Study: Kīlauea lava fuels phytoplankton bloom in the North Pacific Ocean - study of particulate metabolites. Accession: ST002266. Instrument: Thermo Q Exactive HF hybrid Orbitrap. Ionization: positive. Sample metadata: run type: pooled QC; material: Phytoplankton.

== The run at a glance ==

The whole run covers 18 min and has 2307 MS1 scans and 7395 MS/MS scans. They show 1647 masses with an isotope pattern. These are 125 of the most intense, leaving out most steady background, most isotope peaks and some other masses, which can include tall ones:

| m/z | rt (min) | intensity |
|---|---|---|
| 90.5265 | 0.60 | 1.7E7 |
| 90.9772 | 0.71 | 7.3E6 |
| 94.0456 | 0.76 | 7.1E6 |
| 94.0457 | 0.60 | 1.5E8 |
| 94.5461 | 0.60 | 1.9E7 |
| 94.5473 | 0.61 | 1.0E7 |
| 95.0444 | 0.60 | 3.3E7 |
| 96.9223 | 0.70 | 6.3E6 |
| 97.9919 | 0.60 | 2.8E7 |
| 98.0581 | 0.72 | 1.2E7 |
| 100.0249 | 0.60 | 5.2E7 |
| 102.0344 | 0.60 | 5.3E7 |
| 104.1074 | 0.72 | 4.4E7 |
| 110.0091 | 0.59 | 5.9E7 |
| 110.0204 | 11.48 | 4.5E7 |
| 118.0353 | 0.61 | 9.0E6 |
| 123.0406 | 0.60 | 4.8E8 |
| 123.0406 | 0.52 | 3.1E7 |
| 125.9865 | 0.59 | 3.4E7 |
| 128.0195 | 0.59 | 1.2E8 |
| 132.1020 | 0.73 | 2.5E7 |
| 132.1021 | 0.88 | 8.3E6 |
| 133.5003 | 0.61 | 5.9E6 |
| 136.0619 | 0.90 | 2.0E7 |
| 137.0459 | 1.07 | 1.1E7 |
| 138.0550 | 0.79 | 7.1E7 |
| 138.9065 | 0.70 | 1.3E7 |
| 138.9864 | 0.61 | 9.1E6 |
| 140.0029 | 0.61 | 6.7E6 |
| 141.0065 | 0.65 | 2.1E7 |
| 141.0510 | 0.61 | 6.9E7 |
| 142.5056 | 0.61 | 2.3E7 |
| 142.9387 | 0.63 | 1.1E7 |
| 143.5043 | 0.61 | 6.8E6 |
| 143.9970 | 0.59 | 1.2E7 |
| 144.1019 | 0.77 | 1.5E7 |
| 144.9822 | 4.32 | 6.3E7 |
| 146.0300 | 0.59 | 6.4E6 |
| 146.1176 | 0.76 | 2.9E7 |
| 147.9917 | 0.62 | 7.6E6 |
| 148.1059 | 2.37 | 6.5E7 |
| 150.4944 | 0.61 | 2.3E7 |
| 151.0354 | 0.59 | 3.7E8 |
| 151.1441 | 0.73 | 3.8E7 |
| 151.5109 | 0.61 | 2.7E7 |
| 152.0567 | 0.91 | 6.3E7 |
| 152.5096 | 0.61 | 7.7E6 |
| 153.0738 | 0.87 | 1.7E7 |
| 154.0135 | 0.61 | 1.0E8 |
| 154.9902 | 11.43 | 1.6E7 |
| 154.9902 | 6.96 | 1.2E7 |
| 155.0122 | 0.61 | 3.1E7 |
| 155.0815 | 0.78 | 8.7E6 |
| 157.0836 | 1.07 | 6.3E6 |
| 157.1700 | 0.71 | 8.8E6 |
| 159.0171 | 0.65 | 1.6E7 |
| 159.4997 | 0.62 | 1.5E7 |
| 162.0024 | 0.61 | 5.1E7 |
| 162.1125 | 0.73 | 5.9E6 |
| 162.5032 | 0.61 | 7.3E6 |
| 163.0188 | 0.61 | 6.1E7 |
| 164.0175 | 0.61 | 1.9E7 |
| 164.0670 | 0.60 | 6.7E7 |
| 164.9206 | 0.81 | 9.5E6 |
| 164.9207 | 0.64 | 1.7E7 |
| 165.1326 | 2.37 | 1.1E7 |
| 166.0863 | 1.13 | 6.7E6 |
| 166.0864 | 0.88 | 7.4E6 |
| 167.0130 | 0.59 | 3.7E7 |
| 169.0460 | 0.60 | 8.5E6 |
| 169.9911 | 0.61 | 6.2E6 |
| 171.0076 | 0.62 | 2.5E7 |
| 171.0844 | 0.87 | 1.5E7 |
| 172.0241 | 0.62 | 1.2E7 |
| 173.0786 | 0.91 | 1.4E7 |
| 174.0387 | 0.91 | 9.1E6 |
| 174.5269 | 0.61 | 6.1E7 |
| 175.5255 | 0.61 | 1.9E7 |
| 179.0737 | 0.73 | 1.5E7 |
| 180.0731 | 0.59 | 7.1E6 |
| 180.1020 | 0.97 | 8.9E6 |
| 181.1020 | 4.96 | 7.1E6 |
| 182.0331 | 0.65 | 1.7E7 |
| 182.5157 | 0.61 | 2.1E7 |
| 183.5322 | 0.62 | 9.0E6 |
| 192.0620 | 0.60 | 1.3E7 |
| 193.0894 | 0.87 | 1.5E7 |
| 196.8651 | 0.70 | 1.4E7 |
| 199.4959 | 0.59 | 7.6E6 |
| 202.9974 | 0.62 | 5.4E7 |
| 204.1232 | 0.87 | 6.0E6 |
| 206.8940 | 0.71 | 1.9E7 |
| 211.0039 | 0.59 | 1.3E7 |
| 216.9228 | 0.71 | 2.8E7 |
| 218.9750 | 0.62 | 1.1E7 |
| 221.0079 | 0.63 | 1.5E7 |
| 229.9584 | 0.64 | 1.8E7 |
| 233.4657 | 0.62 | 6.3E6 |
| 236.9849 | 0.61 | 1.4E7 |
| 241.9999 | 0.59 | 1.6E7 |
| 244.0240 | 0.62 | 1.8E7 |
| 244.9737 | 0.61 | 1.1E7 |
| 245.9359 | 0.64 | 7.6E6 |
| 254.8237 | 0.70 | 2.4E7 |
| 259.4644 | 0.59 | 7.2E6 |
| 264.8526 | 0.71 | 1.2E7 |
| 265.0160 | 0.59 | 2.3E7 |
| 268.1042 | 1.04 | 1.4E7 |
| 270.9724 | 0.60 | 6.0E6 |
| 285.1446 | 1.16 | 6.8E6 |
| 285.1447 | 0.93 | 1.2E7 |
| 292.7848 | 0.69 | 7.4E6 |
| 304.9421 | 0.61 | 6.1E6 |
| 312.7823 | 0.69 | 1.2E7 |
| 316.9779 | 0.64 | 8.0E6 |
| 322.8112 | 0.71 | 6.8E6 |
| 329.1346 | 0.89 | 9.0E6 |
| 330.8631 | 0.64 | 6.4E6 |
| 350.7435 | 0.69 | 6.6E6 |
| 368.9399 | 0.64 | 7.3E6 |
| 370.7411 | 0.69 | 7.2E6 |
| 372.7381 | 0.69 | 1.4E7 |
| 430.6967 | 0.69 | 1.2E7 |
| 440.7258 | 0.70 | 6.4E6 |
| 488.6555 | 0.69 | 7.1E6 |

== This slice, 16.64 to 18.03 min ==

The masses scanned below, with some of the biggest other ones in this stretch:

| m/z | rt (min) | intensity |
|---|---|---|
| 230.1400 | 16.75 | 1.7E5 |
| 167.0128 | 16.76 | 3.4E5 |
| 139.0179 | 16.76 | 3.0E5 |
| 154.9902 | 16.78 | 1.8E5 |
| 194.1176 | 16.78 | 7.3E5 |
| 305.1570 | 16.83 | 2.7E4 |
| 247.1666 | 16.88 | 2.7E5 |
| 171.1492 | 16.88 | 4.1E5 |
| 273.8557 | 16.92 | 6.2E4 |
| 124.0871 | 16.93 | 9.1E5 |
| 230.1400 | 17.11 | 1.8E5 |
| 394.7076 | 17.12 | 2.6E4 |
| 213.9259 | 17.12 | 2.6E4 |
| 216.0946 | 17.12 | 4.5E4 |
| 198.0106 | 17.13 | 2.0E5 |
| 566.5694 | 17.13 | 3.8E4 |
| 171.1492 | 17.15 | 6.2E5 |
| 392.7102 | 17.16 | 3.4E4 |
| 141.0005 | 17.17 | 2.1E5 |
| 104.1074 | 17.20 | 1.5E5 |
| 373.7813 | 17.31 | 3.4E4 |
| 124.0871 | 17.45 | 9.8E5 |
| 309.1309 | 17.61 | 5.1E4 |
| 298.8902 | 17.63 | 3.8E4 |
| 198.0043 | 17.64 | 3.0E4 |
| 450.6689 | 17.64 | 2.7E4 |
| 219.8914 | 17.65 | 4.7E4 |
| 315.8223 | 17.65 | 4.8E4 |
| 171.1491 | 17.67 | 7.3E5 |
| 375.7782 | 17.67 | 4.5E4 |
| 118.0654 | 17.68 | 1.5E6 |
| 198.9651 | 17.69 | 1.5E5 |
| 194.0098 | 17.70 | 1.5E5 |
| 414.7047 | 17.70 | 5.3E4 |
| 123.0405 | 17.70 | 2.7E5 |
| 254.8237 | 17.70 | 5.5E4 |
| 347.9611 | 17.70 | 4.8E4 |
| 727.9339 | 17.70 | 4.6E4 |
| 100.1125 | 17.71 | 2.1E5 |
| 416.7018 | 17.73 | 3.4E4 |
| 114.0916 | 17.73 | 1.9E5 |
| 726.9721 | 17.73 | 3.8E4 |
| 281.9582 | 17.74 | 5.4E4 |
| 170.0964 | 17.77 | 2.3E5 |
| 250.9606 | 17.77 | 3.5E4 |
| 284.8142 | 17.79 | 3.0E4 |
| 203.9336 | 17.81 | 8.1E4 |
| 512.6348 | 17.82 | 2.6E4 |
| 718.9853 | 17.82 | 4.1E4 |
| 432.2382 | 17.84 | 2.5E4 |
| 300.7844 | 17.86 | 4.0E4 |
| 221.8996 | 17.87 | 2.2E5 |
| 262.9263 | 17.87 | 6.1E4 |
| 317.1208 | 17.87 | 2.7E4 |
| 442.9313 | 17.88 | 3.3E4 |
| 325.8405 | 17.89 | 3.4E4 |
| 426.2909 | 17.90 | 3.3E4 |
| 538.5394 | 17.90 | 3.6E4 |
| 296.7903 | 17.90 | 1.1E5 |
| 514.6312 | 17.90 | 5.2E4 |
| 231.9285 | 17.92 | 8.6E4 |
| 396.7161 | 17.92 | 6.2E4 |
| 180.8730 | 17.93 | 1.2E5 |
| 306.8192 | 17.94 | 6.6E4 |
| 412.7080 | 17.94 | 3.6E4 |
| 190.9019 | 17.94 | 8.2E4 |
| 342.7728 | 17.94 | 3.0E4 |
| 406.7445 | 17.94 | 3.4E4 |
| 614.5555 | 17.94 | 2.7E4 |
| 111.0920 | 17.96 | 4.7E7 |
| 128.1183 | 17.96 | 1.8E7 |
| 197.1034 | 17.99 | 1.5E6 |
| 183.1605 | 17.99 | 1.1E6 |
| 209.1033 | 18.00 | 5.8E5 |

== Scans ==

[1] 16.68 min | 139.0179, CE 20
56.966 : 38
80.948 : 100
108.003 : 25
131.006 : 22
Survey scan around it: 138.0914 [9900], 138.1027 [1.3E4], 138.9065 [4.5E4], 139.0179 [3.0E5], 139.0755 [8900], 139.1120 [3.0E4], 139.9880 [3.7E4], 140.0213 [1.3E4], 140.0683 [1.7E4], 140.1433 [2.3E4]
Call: Likely inorganic or metal-containing ion. (p = 0.65)

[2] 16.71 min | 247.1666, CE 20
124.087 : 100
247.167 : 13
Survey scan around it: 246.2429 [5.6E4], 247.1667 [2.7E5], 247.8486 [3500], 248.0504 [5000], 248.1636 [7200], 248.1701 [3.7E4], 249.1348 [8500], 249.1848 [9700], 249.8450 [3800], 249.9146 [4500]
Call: Tentative composition C12H19N6+. A better scan would help confirm this. (p = 0.88).
Annotated peaks: 124.087 C6H10N3+ loss of C6H9N3; 247.167 C12H19N6+ precursor

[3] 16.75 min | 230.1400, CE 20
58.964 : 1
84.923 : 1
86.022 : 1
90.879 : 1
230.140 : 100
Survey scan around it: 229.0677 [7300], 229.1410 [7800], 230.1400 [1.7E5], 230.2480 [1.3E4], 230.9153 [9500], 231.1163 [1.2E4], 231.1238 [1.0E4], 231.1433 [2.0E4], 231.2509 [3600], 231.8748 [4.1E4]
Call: Ion formula C12H16N5+; adduct and structure open. A better scan would help confirm this.

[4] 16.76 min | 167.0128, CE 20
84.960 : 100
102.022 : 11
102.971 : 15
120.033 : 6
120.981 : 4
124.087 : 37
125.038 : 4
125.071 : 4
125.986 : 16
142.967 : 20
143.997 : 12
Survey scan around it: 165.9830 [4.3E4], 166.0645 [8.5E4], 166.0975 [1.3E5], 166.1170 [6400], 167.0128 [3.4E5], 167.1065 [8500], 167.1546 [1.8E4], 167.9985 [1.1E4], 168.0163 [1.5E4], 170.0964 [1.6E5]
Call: Reads as calcium adduct ion (CaC5H7N2O2+). (p = 0.89)

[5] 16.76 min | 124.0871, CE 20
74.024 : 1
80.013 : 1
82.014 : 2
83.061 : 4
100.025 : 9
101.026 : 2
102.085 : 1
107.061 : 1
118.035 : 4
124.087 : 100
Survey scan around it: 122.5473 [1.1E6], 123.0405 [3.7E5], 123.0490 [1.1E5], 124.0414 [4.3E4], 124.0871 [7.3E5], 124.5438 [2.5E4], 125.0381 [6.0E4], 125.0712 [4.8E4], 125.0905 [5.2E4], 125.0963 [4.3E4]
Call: Ion formula C6H10N3+; adduct and structure open.

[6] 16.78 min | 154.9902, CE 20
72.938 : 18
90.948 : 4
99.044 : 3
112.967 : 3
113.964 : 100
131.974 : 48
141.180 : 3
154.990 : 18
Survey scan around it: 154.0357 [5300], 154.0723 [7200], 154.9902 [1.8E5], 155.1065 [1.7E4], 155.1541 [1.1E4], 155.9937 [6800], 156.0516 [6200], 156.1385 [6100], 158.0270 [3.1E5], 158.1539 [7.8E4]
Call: Likely inorganic or metal-containing ion. (p = 0.80)

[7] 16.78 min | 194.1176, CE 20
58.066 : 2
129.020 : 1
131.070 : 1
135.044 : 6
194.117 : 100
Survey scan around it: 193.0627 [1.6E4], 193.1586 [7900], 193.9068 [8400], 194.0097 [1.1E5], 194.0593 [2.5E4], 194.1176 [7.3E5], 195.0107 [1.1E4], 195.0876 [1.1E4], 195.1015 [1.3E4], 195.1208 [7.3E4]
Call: Ion C11H16NO2+, likely [M+H]+ of C11H15NO2; structure open. (p = 0.80).
Annotated peaks: 58.066 C3H8N+ loss of C8H8O2; 135.044 C8H7O2+ loss of C3H9N; 194.117 C11H16NO2+ precursor
Chance of each structure for C11H15NO2 [M+H]+: 1,3-Benzodioxolylbutanamine, CCC(N)Cc1ccc2c(c1)OCO2, p=28%; 3-[[ethyl(methyl)amino]methyl]benzoic acid, CCN(C)Cc1cccc(C(=O)O)c1, p=3%; not listed, p=69%

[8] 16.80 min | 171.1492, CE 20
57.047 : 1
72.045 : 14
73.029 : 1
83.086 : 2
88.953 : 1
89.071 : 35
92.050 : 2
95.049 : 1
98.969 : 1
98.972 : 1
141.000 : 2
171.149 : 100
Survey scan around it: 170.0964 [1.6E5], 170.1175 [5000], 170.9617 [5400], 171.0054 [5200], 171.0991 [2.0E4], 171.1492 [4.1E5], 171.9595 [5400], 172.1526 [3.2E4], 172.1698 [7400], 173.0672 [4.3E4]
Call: Tentatively 3-Cyclohexyl-1,1-dimethylurea, CN(C)C(=O)NC1CCCCC1 (C9H18N2O, [M+H]+). (p = 0.65).
Annotated peaks: 72.045 C3H6NO+ loss of C6H13N; 83.086 C6H11+ loss of C3H8N2O; 89.071 C3H9N2O+ loss of C6H10; 92.050 C6H6N+; 171.149 C9H19N2O+ precursor
Chance of each structure for C9H18N2O [M+H]+: 3-Cyclohexyl-1,1-dimethylurea, CN(C)C(=O)NC1CCCCC1, p=65%; not listed, p=35%

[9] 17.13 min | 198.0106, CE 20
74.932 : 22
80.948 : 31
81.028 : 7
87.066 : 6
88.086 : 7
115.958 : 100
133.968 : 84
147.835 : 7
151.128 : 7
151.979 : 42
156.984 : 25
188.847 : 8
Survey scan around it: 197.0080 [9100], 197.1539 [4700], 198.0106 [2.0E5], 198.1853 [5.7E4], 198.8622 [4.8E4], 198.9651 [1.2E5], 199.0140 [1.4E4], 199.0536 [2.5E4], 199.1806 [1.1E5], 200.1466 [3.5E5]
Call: Likely inorganic or metal-containing ion. (p = 0.80)

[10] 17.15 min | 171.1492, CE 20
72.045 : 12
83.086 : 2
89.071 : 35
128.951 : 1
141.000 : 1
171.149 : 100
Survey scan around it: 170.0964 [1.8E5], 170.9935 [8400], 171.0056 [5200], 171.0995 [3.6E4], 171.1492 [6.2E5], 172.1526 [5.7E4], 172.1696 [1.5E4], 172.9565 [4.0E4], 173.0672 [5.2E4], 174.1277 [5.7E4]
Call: Tentatively 3-Cyclohexyl-1,1-dimethylurea, CN(C)C(=O)NC1CCCCC1 (C9H18N2O, [M+H]+). (p = 0.66).
Annotated peaks: 72.045 C3H6NO+ loss of C6H13N; 83.086 C6H11+ loss of C3H8N2O; 89.071 C3H9N2O+ loss of C6H10; 171.149 C9H19N2O+ precursor
Chance of each structure for C9H18N2O [M+H]+: 3-Cyclohexyl-1,1-dimethylurea, CN(C)C(=O)NC1CCCCC1, p=66%; not listed, p=34%

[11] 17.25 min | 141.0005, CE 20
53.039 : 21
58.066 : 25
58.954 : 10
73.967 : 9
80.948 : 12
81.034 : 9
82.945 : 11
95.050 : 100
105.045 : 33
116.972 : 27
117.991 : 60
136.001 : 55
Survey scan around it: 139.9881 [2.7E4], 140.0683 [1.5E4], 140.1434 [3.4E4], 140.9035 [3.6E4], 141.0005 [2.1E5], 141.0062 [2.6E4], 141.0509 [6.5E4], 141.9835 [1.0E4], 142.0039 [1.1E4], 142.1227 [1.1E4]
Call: Ion formula C6H5O2S+; adduct and structure open. Some main peaks are unassigned, so the spectrum may be mixed.

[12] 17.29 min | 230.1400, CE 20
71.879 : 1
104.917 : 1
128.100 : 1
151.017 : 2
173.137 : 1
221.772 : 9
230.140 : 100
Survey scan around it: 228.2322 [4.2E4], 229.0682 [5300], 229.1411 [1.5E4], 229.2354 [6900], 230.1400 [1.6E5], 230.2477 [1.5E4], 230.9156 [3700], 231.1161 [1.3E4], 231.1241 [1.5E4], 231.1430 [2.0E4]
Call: Ion formula C12H16N5+; adduct and structure open. A better scan would help confirm this.

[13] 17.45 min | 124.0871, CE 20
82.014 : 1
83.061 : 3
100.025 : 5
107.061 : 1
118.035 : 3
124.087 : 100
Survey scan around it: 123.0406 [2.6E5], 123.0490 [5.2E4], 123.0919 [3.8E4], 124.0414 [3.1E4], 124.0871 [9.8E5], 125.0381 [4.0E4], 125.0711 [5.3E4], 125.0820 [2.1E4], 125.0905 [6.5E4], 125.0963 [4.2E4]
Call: Ion formula C6H10N3+; adduct and structure open.

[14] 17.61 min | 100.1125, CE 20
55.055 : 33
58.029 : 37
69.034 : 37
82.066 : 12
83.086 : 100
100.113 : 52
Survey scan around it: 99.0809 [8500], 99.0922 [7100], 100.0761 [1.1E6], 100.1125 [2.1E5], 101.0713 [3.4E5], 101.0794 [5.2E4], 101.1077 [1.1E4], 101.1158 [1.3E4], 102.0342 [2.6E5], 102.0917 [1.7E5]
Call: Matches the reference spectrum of Cyclohexylamine. Formula C6H13N, ion [M+H]+, structure NC1CCCCC1. Compound class: Organonitrogen compounds.
Annotated peaks: 55.055 C4H7+ loss of C2H7N; 83.086 C6H11+ loss of NH3; 100.113 C6H14N+ precursor

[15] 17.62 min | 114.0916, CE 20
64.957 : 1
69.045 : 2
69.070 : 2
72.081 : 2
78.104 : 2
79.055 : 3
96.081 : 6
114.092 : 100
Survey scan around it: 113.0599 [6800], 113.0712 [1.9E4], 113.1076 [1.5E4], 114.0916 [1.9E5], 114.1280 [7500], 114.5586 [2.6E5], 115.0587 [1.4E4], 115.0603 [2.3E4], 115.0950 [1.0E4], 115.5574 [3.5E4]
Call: Tentatively Caprolactam, OC1=NCCCCC1 (C6H11NO, [M+H]+). (p = 0.52) The spectrum may be mixed.
Annotated peaks: 69.070 C5H9+ loss of CH3NO; 72.081 C4H10N+ loss of C2H2O; 79.055 C6H7+ loss of H2O + NH3; 96.081 C6H10N+ loss of H2O; 114.092 C6H12NO+ precursor
Chance of each structure: Caprolactam, OC1=NCCCCC1 as [M+H]+, p=52%; Aminocaproic acid, NCCCCCC(=O)O as [M+H-H2O]+, p=5%; Cyclohexanone oxime, ON=C1CCCCC1 as [M+H]+, p=5%; not listed, p=38%

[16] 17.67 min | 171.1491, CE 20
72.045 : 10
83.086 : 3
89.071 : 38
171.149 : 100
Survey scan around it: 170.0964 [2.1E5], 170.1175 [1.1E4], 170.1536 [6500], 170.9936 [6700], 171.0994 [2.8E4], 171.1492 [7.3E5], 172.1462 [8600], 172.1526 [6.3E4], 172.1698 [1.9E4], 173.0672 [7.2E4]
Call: Tentatively 3-Cyclohexyl-1,1-dimethylurea, CN(C)C(=O)NC1CCCCC1 (C9H18N2O, [M+H]+). (p = 0.66).
Annotated peaks: 72.045 C3H6NO+ loss of C6H13N; 83.086 C6H11+ loss of C3H8N2O; 89.071 C3H9N2O+ loss of C6H10; 171.149 C9H19N2O+ precursor
Chance of each structure for C9H18N2O [M+H]+: 3-Cyclohexyl-1,1-dimethylurea, CN(C)C(=O)NC1CCCCC1, p=66%; not listed, p=34%

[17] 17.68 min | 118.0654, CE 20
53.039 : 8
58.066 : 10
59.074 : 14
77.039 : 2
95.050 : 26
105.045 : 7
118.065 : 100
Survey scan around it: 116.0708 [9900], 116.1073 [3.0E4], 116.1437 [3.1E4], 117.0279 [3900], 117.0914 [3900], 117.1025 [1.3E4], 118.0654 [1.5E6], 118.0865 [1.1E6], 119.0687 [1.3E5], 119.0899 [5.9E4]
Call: Tentative composition C8H8N+.

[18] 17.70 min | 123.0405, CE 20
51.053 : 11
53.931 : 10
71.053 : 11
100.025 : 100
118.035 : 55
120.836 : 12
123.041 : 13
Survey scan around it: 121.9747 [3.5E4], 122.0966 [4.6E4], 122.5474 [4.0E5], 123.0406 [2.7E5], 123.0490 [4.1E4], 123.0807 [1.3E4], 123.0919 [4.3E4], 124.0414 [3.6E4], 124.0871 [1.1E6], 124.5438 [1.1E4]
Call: Reads as magnesium adduct ion (MgC4H7N2O+). A better scan would help confirm this. (p = 0.88) The spectrum may be mixed.

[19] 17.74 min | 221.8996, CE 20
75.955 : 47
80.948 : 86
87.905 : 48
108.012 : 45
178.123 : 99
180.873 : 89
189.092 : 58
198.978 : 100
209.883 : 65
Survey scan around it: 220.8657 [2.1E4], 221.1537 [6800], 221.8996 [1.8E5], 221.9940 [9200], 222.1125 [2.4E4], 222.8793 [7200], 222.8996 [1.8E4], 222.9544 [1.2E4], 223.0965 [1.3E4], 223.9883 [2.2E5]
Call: Likely inorganic or metal-containing ion. (p = 0.65)

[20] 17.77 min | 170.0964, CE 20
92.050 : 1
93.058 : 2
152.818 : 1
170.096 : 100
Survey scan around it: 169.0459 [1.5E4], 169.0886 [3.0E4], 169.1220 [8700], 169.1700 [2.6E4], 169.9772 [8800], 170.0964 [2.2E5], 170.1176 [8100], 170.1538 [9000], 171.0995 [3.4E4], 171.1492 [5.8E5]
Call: Ion formula C12H12N+; adduct and structure open. (p = 1.00).
Annotated peaks: 92.050 C6H6N+ loss of C6H6; 93.058 C6H7N+•; 170.096 C12H12N+ precursor

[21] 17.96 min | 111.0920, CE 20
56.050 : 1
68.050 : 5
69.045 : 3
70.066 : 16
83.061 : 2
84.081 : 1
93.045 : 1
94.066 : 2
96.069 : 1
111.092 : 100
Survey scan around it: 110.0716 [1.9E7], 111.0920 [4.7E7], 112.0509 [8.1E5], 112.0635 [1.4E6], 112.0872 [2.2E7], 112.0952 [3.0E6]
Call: Ion formula C6H11N2+; adduct and structure open. (p = 1.00).
Annotated peaks: 56.050 C3H6N+ loss of C3H5N; 68.050 C4H6N+ loss of C2H5N; 69.045 C3H5N2+ loss of C3H6; 70.066 C4H8N+ loss of C2H3N; 83.061 C4H7N2+ loss of C2H4; 84.081 C5H10N+ loss of HCN; 94.066 C6H8N+ loss of NH3; 111.092 C6H11N2+ precursor

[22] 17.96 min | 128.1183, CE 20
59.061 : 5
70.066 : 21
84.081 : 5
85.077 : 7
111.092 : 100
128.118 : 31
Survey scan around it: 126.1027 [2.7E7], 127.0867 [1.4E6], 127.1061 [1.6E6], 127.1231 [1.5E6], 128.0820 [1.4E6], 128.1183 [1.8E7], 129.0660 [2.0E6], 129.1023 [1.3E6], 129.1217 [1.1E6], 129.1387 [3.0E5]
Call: Ion formula C6H14N3+; adduct and structure open. (p = 1.00).
Annotated peaks: 59.061 C2H7N2+ loss of C4H7N; 70.066 C4H8N+ loss of C2H6N2; 84.081 C5H10N+ loss of CH4N2; 85.077 C4H9N2+ loss of C2H5N; 111.092 C6H11N2+ loss of NH3; 128.118 C6H14N3+ precursor

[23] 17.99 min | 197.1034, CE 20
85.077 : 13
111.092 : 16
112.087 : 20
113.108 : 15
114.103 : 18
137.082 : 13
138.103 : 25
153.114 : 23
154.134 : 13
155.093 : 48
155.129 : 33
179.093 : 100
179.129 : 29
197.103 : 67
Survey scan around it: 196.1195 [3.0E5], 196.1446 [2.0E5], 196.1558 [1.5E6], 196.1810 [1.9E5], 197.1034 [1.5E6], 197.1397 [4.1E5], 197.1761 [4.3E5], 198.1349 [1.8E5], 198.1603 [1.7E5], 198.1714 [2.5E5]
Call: Tentative composition C8H13N4O2+. (p = 0.83).
Annotated peaks: 85.077 C4H9N2+ loss of C4H4N2O2; 111.092 C6H11N2+ loss of C2H2N2O2; 112.087 C5H10N3+ loss of C3H3NO2; 113.108 C6H13N2+ loss of C2N2O2; 114.103 C5H12N3+ loss of C3HNO2; 137.082 C6H9N4+ loss of C2H4O2; 138.103 C7H12N3+ loss of CHNO2; 153.114 C7H13N4+ loss of CO2; 155.093 C6H11N4O+ loss of C2H2O; 179.093 C8H11N4O+ loss of H2O; 197.103 C8H13N4O2+ precursor

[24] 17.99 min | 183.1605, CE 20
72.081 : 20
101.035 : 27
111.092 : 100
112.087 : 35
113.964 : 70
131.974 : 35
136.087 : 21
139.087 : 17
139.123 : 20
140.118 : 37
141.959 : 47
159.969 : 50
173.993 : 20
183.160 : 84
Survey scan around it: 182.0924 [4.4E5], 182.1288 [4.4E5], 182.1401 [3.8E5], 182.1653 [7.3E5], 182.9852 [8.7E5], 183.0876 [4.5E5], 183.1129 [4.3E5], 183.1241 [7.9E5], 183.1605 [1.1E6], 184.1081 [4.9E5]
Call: Ion C9H19N4+, likely [M+H]+ of C9H18N4; structure open. The spectrum may be mixed.

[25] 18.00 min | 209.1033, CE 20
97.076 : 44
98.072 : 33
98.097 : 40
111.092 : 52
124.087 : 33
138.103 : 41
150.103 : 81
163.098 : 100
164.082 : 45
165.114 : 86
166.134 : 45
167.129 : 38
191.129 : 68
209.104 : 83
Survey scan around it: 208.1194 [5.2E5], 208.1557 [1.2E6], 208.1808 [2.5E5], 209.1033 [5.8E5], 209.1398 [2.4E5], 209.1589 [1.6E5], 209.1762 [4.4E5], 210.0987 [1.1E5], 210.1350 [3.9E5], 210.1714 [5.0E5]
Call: Tentative composition C9H13N4O2+. (p = 0.86) The spectrum may be mixed.
Annotated peaks: 97.076 C5H9N2+ loss of C4H4N2O2; 98.072 C4H8N3+ loss of C5H5NO2; 98.097 C6H12N+ loss of C3HN3O2; 111.092 C6H11N2+ loss of C3H2N2O2; 124.087 C6H10N3+ loss of C3H3NO2; 138.103 C7H12N3+ loss of C2HNO2; 150.103 C8H12N3+ loss of CHNO2; 163.098 C8H11N4+ loss of CH2O2; 164.082 C8H10N3O+ loss of CH3NO; 165.114 C8H13N4+ loss of CO2; 209.104 C9H13N4O2+ precursor

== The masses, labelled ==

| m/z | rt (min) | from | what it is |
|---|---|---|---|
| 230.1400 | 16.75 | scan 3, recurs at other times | probably C12H16N5+ (perhaps background, or a peak's tail) |
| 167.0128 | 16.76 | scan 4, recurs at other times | probably a calcium adduct ion (perhaps background, or a peak's tail) |
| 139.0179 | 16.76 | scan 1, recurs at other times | probably an inorganic or metal-containing ion (perhaps background, or a peak's tail) |
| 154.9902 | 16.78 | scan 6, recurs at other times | probably an inorganic or metal-containing ion (perhaps background, or a peak's tail) |
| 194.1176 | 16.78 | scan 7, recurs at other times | probably C11H15NO2 [M+H]+ (perhaps background, or a peak's tail) |
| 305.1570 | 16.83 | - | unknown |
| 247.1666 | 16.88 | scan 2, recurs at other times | tentatively C12H19N6+ (perhaps background, or a peak's tail) |
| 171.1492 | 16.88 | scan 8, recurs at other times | tentatively 3-Cyclohexyl-1,1-dimethylurea, C9H18N2O [M+H]+ (perhaps background, or a peak's tail) |
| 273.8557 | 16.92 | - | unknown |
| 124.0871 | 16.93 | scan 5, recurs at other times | probably C6H10N3+ (perhaps background, or a peak's tail) |
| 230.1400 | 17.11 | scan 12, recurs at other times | probably C12H16N5+ (perhaps background, or a peak's tail) |
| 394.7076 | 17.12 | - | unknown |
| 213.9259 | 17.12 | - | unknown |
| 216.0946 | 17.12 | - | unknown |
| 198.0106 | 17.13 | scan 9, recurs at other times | probably an inorganic or metal-containing ion (perhaps background, or a peak's tail) |
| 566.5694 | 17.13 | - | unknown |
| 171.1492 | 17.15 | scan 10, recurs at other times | tentatively 3-Cyclohexyl-1,1-dimethylurea, C9H18N2O [M+H]+ (perhaps background, or a peak's tail) |
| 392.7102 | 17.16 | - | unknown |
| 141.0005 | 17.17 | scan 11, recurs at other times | probably C6H5O2S+ (the spectrum may be mixed) (perhaps background, or a peak's tail) |
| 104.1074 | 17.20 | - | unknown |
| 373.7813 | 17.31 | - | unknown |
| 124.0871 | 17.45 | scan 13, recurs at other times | probably C6H10N3+ (perhaps background, or a peak's tail) |
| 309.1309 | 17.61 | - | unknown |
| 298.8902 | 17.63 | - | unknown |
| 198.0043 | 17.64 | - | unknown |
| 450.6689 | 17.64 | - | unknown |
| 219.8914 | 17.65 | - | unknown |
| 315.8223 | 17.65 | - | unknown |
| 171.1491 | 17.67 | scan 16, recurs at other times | tentatively 3-Cyclohexyl-1,1-dimethylurea, C9H18N2O [M+H]+ (perhaps background, or a peak's tail) |
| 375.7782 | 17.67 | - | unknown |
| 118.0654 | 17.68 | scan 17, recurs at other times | tentatively C8H8N+ (perhaps background, or a peak's tail) |
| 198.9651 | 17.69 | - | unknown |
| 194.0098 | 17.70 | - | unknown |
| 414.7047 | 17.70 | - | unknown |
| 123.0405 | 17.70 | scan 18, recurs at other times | probably a magnesium adduct ion (perhaps background, or a peak's tail) |
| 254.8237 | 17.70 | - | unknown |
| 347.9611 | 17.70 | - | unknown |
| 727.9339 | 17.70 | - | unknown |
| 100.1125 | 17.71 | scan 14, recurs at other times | putatively Cyclohexylamine, C6H13N [M+H]+, usually a lab contaminant (perhaps background, or a peak's tail) |
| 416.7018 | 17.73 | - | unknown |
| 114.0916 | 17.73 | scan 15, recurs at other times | tentatively Caprolactam, C6H11NO [M+H]+ (the spectrum may be mixed), usually a lab contaminant (perhaps background, or a peak's tail) |
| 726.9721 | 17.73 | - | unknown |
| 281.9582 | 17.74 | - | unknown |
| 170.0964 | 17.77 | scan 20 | C12H12N+ |
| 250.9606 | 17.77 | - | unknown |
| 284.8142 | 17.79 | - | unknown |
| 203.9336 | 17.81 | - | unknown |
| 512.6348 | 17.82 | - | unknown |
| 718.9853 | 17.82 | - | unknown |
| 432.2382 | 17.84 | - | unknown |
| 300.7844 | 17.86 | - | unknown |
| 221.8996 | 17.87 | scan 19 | probably an inorganic or metal-containing ion |
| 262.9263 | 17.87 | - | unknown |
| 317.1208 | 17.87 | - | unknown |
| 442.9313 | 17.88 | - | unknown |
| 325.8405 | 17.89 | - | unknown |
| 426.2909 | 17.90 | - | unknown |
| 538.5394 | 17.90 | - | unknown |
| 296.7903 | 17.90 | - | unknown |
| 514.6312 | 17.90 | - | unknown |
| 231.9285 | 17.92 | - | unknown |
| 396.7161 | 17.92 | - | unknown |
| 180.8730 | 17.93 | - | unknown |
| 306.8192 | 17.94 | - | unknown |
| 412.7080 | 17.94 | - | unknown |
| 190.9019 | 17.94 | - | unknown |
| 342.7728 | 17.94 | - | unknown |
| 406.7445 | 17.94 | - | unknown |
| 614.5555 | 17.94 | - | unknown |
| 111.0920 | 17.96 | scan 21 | C6H11N2+ |
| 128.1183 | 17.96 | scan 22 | C6H14N3+ |
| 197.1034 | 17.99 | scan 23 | tentatively C8H13N4O2+ |
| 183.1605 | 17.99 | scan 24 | probably C9H18N4 [M+H]+ (the spectrum may be mixed) |
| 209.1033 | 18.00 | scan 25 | tentatively C9H13N4O2+ (the spectrum may be mixed) |